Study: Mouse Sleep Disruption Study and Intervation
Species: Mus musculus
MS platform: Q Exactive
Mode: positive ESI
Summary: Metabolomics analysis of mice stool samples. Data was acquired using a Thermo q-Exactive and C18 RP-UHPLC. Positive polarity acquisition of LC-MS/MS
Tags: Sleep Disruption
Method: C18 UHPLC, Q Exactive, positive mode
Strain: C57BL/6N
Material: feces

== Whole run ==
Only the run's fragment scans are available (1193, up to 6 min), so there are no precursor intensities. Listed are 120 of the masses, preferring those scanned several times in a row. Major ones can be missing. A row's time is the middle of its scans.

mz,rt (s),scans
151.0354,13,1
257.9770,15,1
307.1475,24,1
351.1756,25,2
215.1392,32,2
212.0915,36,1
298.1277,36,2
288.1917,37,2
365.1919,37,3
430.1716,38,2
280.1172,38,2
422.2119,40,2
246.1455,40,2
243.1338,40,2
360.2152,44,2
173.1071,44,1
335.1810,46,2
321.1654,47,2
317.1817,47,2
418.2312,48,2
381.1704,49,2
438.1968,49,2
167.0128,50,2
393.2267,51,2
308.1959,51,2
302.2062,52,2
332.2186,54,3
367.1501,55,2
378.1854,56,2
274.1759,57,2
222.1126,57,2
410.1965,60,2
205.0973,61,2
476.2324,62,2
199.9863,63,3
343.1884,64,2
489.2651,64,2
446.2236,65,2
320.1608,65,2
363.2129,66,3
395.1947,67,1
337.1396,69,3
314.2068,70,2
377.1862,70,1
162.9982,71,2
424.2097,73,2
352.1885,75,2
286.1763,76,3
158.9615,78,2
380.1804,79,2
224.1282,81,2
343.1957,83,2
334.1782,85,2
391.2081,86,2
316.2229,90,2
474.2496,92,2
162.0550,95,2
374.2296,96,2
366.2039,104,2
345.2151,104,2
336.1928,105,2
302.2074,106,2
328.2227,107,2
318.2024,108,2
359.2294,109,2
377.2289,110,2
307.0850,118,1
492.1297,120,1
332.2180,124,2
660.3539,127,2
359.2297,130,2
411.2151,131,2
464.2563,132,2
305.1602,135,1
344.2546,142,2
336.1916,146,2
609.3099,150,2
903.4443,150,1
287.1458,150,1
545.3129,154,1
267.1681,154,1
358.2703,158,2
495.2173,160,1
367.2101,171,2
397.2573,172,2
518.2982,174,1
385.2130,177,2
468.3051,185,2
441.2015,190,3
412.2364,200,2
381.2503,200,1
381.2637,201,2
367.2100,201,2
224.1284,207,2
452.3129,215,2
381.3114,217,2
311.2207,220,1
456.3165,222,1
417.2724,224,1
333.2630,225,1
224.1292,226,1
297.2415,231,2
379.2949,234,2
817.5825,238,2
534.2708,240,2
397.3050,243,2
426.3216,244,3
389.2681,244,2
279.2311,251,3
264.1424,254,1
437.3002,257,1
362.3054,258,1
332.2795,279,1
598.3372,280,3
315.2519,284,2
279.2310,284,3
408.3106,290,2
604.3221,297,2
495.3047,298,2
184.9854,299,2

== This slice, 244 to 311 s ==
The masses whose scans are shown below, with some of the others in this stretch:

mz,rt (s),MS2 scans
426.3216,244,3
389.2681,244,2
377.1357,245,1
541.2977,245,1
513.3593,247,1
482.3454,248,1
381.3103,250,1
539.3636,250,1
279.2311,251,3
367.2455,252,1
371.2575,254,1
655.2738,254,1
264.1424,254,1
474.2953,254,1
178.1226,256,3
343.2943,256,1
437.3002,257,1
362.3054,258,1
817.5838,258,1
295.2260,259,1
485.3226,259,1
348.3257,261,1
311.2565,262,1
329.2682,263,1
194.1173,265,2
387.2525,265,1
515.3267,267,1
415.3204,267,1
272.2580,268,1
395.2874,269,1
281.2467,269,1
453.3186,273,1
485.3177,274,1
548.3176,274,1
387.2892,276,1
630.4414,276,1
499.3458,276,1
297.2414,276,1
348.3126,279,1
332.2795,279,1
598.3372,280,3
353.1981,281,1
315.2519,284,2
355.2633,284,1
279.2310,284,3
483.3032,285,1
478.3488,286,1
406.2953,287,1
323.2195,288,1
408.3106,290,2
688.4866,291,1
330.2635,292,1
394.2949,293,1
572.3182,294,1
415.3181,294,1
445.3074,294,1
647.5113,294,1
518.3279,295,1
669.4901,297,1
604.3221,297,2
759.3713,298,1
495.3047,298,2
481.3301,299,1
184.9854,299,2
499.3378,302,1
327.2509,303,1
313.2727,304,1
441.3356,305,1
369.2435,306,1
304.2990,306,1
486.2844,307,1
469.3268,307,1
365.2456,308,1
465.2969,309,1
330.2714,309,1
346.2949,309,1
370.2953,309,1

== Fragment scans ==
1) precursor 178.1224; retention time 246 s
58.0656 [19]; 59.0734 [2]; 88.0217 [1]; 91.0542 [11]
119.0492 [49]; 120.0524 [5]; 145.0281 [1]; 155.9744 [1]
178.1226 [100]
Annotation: Ion formula C11H16NO+; adduct and structure open. Likely class: Benzene and substituted derivatives.
Possible structures for C11H16NO [M]+ (probability):
(3-formylphenyl)methyl-trimethylazanium, C[N+](C)(C)Cc1cccc(C=O)c1, p=0.34
(2-formylphenyl)methyl-trimethylazanium, C[N+](C)(C)Cc1ccccc1C=O, p=0.27
trimethyl(phenacyl)azanium, C[N+](C)(C)CC(=O)c1ccccc1, p=0.16
(4-formylphenyl)methyl-trimethylazanium, C[N+](C)(C)Cc1ccc(C=O)cc1, p=0.04
other, p=0.19
Peak assignments:
m/z 58.0656 C3H8N+
m/z 91.0542 C7H7+
m/z 119.0492 C8H7O+
m/z 178.1226 C11H16NO+ precursor

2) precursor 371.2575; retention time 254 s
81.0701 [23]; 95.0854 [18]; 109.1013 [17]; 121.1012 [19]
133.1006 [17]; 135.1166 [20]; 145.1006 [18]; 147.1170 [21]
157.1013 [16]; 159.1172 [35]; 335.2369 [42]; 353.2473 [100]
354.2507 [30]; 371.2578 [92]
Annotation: Ion formula C24H35O3+; adduct and structure open. Likely class: Steroids and steroid derivatives.
Peak assignments:
m/z 81.0701 C6H9+
m/z 95.0854 C7H11+
m/z 109.1013 C8H13+
m/z 121.1012 C9H13+
m/z 133.1006 C10H13+
m/z 135.1166 C10H15+
m/z 145.1006 C11H13+
m/z 147.1170 C11H15+
m/z 157.1013 C12H13+
m/z 159.1172 C12H15+
m/z 335.2369 C24H31O+
m/z 353.2473 C24H33O2+
m/z 371.2578 C24H35O3+ precursor

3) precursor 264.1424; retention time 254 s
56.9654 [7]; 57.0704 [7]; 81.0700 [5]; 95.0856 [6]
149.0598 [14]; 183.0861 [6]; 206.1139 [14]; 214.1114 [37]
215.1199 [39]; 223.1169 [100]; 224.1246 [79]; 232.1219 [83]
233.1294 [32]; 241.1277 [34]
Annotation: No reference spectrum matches. Formula: undetermined. Small ions: 95.0856 C7H11+, 81.0700 C6H9+, 57.0704 C4H9+.

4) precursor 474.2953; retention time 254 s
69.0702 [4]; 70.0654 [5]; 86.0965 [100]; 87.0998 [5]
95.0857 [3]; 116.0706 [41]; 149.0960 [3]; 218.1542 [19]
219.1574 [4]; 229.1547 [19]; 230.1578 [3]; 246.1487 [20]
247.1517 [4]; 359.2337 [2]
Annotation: Ion formula C26H40N3O5+; adduct and structure open. Likely class: Carboxylic acids and derivatives.
Peak assignments:
m/z 69.0702 C5H9+
m/z 70.0654 C4H8N+
m/z 86.0965 C5H12N+
m/z 116.0706 C5H10NO2+
m/z 218.1542 C14H20NO+
m/z 229.1547 C11H21N2O3+
m/z 246.1487 C15H20NO2+

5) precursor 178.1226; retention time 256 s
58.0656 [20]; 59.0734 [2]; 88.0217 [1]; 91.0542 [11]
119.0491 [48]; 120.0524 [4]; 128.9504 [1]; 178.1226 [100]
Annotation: Ion formula C11H16NO+; adduct and structure open. Likely class: Benzene and substituted derivatives.
Possible structures for C11H16NO [M]+ (probability):
(3-formylphenyl)methyl-trimethylazanium, C[N+](C)(C)Cc1cccc(C=O)c1, p=0.34
(2-formylphenyl)methyl-trimethylazanium, C[N+](C)(C)Cc1ccccc1C=O, p=0.27
trimethyl(phenacyl)azanium, C[N+](C)(C)CC(=O)c1ccccc1, p=0.16
(4-formylphenyl)methyl-trimethylazanium, C[N+](C)(C)Cc1ccc(C=O)cc1, p=0.04
other, p=0.19
Peak assignments:
m/z 58.0656 C3H8N+
m/z 91.0542 C7H7+
m/z 119.0491 C8H7O+
m/z 178.1226 C11H16NO+ precursor

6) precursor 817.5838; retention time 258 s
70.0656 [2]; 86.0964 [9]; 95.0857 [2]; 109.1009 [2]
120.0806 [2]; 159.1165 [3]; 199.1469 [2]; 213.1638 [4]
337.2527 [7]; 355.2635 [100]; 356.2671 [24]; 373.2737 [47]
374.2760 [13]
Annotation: Ion formula C48H81O10+; adduct and structure open.
Peak assignments:
m/z 213.1638 C16H21+
m/z 337.2527 C24H33O+
m/z 355.2635 C24H35O2+
m/z 373.2737 C24H37O3+

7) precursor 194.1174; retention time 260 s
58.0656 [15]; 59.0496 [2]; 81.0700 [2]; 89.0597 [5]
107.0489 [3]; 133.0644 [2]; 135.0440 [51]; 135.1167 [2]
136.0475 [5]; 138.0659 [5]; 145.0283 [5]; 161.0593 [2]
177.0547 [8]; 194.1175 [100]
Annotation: Ion formula C11H16NO2+; adduct and structure open.
Possible structures for C11H16NO2 [M]+ (probability):
(4-carboxyphenyl)methyl-trimethylazanium, C[N+](C)(C)Cc1ccc(C(=O)O)cc1, p=0.15
other, p=0.85
Peak assignments:
m/z 58.0656 C3H8N+
m/z 81.0700 C6H9+
m/z 107.0489 C7H7O+
m/z 135.0440 C8H7O2+
m/z 194.1175 C11H16NO2+ precursor

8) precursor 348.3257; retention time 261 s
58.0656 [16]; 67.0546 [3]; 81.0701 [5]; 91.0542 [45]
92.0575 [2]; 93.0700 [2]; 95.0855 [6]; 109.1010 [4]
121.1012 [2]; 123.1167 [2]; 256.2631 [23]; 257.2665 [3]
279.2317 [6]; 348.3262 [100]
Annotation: Likely formula C23H42NO ([M]+, ion C23H42NO+). Likely class: Benzene and substituted derivatives.
Possible structures for C23H42NO [M]+ (probability):
CCCCCCCCCCCCC(O)C[N+](C)(C)Cc1ccccc1 (in silico), p=0.08
CC(O)CCCCCCCCCCCC[N+](C)(C)Cc1ccccc1 (in silico), p=0.03
other, p=0.89
Peak assignments:
m/z 58.0656 C3H8N+
m/z 67.0546 C5H7+
m/z 81.0701 C6H9+
m/z 91.0542 C7H7+
m/z 93.0700 C7H9+
m/z 95.0855 C7H11+
m/z 109.1010 C8H13+
m/z 121.1012 C9H13+
m/z 123.1167 C9H15+
m/z 256.2631 C16H34NO+
m/z 348.3262 C23H42NO+ precursor

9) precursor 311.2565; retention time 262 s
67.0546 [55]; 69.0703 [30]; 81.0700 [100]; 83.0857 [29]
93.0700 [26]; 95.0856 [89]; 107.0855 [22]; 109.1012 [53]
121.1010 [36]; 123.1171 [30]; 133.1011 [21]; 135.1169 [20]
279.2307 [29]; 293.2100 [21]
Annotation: Ion formula C19H35O3+; adduct and structure open. A better scan would help confirm this.
Peak assignments:
m/z 67.0546 C5H7+
m/z 69.0703 C5H9+
m/z 81.0700 C6H9+
m/z 83.0857 C6H11+
m/z 93.0700 C7H9+
m/z 95.0856 C7H11+
m/z 107.0855 C8H11+
m/z 109.1012 C8H13+
m/z 121.1010 C9H13+
m/z 123.1171 C9H15+
m/z 133.1011 C10H13+
m/z 135.1169 C10H15+
m/z 279.2307 C18H31O2+

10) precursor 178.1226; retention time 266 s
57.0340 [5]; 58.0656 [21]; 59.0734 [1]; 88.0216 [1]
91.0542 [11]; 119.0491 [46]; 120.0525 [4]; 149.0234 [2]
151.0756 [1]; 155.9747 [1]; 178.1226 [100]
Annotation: Ion formula C11H16NO+; adduct and structure open.
Possible structures for C11H16NO [M]+ (probability):
(3-formylphenyl)methyl-trimethylazanium, C[N+](C)(C)Cc1cccc(C=O)c1, p=0.34
(2-formylphenyl)methyl-trimethylazanium, C[N+](C)(C)Cc1ccccc1C=O, p=0.27
trimethyl(phenacyl)azanium, C[N+](C)(C)CC(=O)c1ccccc1, p=0.16
(4-formylphenyl)methyl-trimethylazanium, C[N+](C)(C)Cc1ccc(C=O)cc1, p=0.04
other, p=0.19
Peak assignments:
m/z 57.0340 C3H5O+
m/z 58.0656 C3H8N+
m/z 91.0542 C7H7+
m/z 119.0491 C8H7O+
m/z 178.1226 C11H16NO+ precursor

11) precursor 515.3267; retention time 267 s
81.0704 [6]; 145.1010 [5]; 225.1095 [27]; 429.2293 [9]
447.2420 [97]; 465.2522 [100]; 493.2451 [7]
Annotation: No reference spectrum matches. Formula: undetermined. Small ions: 145.1010 C11H13+, 81.0704 C6H9+.

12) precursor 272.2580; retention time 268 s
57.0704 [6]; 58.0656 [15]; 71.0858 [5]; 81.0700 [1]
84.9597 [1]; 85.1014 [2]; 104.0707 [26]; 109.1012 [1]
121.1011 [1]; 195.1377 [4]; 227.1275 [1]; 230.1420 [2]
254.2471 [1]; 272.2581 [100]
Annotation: Likely 2-(Dodecyldimethylammonio)acetate, CCCCCCCCCCCC[N+](C)(C)CC(=O)[O-] or a close isomer (C16H33NO2, [M+H]+). Likely class: Carboxylic acids and derivatives.
Peak assignments:
m/z 57.0704 C4H9+
m/z 58.0656 C3H8N+
m/z 71.0858 C5H11+
m/z 81.0700 C6H9+
m/z 85.1014 C6H13+
m/z 104.0707 C4H10NO2+
m/z 109.1012 C8H13+
m/z 121.1011 C9H13+
m/z 254.2471 C16H32NO+
m/z 272.2581 C16H34NO2+ precursor

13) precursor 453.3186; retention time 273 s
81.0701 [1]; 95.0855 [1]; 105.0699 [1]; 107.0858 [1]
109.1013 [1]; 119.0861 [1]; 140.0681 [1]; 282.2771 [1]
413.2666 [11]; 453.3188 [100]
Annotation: Ion formula C24H46NaO6+; adduct and structure open. This ion alone may not settle the call.

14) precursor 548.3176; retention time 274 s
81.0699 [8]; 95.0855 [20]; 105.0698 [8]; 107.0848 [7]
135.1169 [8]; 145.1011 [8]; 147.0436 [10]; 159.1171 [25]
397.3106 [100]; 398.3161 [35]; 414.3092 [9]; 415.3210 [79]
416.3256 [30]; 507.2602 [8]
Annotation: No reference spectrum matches. Formula candidates: C28H47NNaO8+ 0.08. Small ions: 159.1171 C12H15+, 145.1011 C11H13+, 135.1169 C10H15+, 105.0698 C8H9+, 95.0855 C7H11+, 81.0699 C6H9+.

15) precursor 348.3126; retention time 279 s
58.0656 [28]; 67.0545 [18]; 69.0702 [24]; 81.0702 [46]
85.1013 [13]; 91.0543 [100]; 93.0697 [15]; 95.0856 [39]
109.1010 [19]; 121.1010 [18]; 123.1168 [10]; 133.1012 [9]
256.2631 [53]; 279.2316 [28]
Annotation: Tentative composition C19H42NO4+. This spectrum alone may not be enough to confirm it.
Peak assignments:
m/z 67.0545 C5H7+
m/z 69.0702 C5H9+
m/z 81.0702 C6H9+
m/z 85.1013 C6H13+
m/z 91.0543 C7H7+
m/z 93.0697 C7H9+
m/z 95.0856 C7H11+
m/z 109.1010 C8H13+
m/z 121.1010 C9H13+
m/z 123.1168 C9H15+
m/z 133.1012 C10H13+
m/z 256.2631 C16H34NO+

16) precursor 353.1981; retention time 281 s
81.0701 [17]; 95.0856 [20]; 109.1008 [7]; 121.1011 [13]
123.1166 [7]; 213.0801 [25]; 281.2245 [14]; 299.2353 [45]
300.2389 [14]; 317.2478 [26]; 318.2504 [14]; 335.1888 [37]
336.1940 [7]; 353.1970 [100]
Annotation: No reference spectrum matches. Formula: undetermined. Mass differences fit H2O to 335.1888. Small ions: 123.1166 C9H15+, 121.1011 C9H13+, 109.1008 C8H13+, 95.0856 C7H11+, 81.0701 C6H9+.

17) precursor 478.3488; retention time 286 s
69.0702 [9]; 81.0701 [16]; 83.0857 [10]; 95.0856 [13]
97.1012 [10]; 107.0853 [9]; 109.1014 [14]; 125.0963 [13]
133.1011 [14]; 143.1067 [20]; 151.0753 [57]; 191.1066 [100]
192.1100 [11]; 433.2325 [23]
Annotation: Tentative composition C28H48NO5+. A better scan would help confirm this.
Peak assignments:
m/z 69.0702 C5H9+
m/z 81.0701 C6H9+
m/z 83.0857 C6H11+
m/z 95.0856 C7H11+
m/z 97.1012 C7H13+
m/z 107.0853 C8H11+
m/z 109.1014 C8H13+
m/z 125.0963 C8H13O+
m/z 133.1011 C10H13+
m/z 143.1067 C8H15O2+
m/z 151.0753 C9H11O2+
m/z 191.1066 C12H15O2+

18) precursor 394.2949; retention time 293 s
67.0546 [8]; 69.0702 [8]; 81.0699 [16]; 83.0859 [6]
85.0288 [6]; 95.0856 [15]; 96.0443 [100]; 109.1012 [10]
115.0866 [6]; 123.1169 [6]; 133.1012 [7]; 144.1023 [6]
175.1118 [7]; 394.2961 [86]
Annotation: Tentative composition C23H40NO4+.
Peak assignments:
m/z 67.0546 C5H7+
m/z 69.0702 C5H9+
m/z 81.0699 C6H9+
m/z 83.0859 C6H11+
m/z 85.0288 C4H5O2+
m/z 95.0856 C7H11+
m/z 96.0443 C5H6NO+
m/z 109.1012 C8H13+
m/z 123.1169 C9H15+
m/z 133.1012 C10H13+
m/z 144.1023 C7H14NO2+
m/z 175.1118 C12H15O+
m/z 394.2961 C23H40NO4+ precursor

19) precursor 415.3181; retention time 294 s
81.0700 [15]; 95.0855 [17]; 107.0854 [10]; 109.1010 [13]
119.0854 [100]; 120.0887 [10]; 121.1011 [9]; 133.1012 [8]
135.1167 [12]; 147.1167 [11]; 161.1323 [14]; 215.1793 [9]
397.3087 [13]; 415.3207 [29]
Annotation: Tentative composition C27H43O3+. A better scan would help confirm this.
Peak assignments:
m/z 81.0700 C6H9+
m/z 95.0855 C7H11+
m/z 107.0854 C8H11+
m/z 109.1010 C8H13+
m/z 119.0854 C9H11+
m/z 121.1011 C9H13+
m/z 133.1012 C10H13+
m/z 135.1167 C10H15+
m/z 147.1167 C11H15+
m/z 161.1323 C12H17+
m/z 215.1793 C16H23+
m/z 397.3087 C27H41O2+
m/z 415.3207 C27H43O3+ precursor

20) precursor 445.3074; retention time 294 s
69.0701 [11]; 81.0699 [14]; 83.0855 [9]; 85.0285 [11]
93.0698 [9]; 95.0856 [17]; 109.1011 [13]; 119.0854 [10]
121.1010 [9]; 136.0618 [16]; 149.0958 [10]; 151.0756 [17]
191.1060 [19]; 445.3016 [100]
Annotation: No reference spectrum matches. Formula candidates: C26H41N2O4+ 0.14. Small ions: 121.1010 C9H13+, 119.0854 C9H11+, 109.1011 C8H13+, 95.0856 C7H11+, 93.0698 C7H9+, 85.0285 C4H5O2+, 83.0855 C6H11+, 81.0699 C6H9+, 69.0701 C5H9+.

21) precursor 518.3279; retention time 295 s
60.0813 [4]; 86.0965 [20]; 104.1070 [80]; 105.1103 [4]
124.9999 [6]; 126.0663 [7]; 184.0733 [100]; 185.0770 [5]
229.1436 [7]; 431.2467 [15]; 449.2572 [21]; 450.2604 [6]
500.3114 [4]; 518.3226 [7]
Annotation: Likely formula C26H48NO7P ([M+H]+, ion C26H49NO7P+). Likely class: Glycerophospholipids.
Peak assignments:
m/z 60.0813 C3H10N+
m/z 86.0965 C5H12N+
m/z 104.1070 C5H14NO+
m/z 124.9999 C2H6O4P+
m/z 184.0733 C5H15NO4P+
m/z 229.1436 C12H21O4+
m/z 518.3226 C26H49NO7P+ precursor

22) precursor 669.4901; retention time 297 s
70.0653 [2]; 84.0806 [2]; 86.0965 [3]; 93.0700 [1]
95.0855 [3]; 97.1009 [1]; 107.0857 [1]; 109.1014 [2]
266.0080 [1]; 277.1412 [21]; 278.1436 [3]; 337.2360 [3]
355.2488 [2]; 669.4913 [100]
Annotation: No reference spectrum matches. Formula candidates: C35H71N2NaO6P+ 0.09. Small ions: 109.1014 C8H13+, 107.0857 C8H11+, 97.1009 C7H13+, 95.0855 C7H11+, 93.0700 C7H9+, 86.0965 C5H12N+, 84.0806 C5H10N+, 70.0653 C4H8N+.

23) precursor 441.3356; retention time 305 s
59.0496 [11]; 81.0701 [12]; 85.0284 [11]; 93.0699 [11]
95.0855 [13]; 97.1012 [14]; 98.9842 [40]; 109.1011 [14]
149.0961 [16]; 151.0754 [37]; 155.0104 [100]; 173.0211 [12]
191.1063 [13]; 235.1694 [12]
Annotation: Ion formula C29H45O3+; adduct and structure open. A better scan would help confirm this.
Peak assignments:
m/z 59.0496 C3H7O+
m/z 81.0701 C6H9+
m/z 85.0284 C4H5O2+
m/z 93.0699 C7H9+
m/z 95.0855 C7H11+
m/z 97.1012 C7H13+
m/z 109.1011 C8H13+
m/z 149.0961 C10H13O+
m/z 151.0754 C9H11O2+
m/z 191.1063 C12H15O2+
m/z 235.1694 C15H23O2+

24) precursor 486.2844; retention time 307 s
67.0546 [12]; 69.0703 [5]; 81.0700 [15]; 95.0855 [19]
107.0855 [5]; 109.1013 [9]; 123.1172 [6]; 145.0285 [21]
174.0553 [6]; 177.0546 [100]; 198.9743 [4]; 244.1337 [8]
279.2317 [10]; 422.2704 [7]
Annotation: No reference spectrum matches. Formula candidates: C28H40NO6+ 0.76. Assuming C28H40NO6+: peaks explained: 422.2704 C27H36NO3+, 279.2317 C18H31O2+, 244.1337 C15H18NO2+, 177.0546 C10H9O3+, 174.0553 C10H8NO2+, 145.0285 C9H5O2+, 123.1172 C9H15+, 109.1013 C8H13+, 107.0855 C8H11+, 95.0855 C7H11+, 81.0700 C6H9+, 69.0703 C5H9+, 67.0546 C5H7+.

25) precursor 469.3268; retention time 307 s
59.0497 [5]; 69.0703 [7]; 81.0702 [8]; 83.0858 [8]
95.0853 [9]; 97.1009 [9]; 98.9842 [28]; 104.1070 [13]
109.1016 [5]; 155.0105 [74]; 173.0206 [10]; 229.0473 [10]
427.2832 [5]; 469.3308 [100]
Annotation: Tentative composition C28H46NaO4+. This ion alone may not settle the call.
Peak assignments:
m/z 59.0497 C3H7O+
m/z 69.0703 C5H9+
m/z 81.0702 C6H9+
m/z 83.0858 C6H11+
m/z 95.0853 C7H11+
m/z 97.1009 C7H13+
m/z 109.1016 C8H13+
m/z 173.0206 C8H6NaO3+
m/z 229.0473 C11H10NaO4+
m/z 427.2832 C25H40NaO4+
m/z 469.3308 C28H46NaO4+ precursor

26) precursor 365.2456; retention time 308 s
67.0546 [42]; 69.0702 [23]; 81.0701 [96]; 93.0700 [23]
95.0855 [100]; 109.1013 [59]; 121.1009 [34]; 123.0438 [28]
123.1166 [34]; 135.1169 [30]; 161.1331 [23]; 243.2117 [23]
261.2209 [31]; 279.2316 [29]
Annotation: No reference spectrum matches. Formula candidates: C25H33O2+ 0.45; C18H38O5P+ 0.13. Small ions: 161.1331 C12H17+, 135.1169 C10H15+, 123.1166 C9H15+, 121.1009 C9H13+, 109.1013 C8H13+, 95.0855 C7H11+, 93.0700 C7H9+, 81.0701 C6H9+, 69.0702 C5H9+, 67.0546 C5H7+.

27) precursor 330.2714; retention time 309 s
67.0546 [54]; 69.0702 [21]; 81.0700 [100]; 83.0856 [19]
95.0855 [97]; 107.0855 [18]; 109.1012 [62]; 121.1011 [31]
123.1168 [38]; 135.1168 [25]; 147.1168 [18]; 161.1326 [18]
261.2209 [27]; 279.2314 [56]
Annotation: Tentative composition C19H37O4+. What was isolated is the M+1 isotope of that ion.

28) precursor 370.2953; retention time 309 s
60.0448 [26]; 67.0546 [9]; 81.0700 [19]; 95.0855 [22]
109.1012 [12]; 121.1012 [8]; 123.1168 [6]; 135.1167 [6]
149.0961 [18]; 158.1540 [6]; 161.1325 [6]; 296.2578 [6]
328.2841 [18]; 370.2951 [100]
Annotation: Tentative composition C21H40NO4+.
Peak assignments:
m/z 60.0448 C2H6NO+
m/z 67.0546 C5H7+
m/z 81.0700 C6H9+
m/z 95.0855 C7H11+
m/z 109.1012 C8H13+
m/z 121.1012 C9H13+
m/z 123.1168 C9H15+
m/z 135.1167 C10H15+
m/z 149.0961 C10H13O+
m/z 158.1540 C9H20NO+
m/z 161.1325 C12H17+
m/z 296.2578 C18H34NO2+
m/z 328.2841 C19H38NO3+
m/z 370.2951 C21H40NO4+ precursor

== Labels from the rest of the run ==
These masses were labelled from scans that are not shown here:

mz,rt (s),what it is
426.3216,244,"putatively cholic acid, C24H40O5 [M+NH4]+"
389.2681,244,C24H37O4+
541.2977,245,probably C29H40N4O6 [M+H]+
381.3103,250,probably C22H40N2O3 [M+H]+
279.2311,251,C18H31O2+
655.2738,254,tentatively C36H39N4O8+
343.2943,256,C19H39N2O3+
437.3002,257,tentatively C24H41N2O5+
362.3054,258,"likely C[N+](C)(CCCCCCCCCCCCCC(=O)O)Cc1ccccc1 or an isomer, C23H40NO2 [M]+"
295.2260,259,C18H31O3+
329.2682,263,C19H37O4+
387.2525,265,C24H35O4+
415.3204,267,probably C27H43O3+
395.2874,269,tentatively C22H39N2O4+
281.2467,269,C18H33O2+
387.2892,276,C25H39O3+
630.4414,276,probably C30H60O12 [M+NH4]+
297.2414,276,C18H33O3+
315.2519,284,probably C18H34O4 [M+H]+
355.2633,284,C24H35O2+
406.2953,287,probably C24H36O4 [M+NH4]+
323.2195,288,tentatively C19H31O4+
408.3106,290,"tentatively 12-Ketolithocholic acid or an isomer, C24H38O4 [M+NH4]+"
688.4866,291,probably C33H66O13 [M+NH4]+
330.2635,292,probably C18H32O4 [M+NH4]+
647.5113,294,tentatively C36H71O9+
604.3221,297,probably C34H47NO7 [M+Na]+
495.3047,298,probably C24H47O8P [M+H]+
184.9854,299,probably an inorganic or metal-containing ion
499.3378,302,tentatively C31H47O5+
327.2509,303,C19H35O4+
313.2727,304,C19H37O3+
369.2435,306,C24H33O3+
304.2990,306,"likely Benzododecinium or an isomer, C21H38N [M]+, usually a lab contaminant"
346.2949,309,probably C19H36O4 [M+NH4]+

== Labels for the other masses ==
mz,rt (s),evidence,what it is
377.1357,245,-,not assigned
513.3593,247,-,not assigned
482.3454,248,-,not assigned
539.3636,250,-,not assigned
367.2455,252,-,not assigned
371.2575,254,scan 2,C24H35O3+
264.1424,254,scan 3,not assigned
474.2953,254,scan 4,C26H40N3O5+
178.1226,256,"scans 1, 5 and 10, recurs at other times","C11H16NO+ (perhaps background, or a peak's tail)"
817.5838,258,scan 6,C48H81O10+
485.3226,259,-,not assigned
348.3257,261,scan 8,probably C23H42NO [M]+
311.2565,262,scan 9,probably C19H35O3+
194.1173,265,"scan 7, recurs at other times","C11H16NO2+ (perhaps background, or a peak's tail)"
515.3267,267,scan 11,not assigned
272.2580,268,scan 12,"likely 2-(Dodecyldimethylammonio)acetate or an isomer, C16H33NO2 [M+H]+, usually a lab contaminant"
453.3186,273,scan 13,probably C24H46NaO6+
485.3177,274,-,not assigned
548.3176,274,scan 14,not assigned
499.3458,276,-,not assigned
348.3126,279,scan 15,tentatively C19H42NO4+
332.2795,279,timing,probably [M+NH4]+ of the molecule that gives 315.2519 (C18H34O4)
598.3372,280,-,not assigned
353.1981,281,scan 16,not assigned
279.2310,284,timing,probably [M+H-2H2O]+ of the molecule that gives 315.2519 (C18H34O4)
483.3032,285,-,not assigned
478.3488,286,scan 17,tentatively C28H48NO5+
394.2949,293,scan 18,tentatively C23H40NO4+
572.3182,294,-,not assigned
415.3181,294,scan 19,tentatively C27H43O3+
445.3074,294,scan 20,not assigned
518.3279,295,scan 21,probably C26H48NO7P [M+H]+
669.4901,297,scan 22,not assigned
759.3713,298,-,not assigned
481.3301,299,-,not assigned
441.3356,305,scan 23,probably C29H45O3+
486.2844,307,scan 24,not assigned
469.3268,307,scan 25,tentatively C28H46NaO4+
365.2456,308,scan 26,not assigned
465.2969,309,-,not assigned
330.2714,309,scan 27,perhaps an isotope peak of C19H37O4+
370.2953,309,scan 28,tentatively C21H40NO4+

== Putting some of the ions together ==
- At 284 s, 3 masses probably come from one molecule, C18H34O4: 315.2519 [M+H]+, 332.2795 [M+NH4]+ and 279.2310 [M+H-2H2O]+.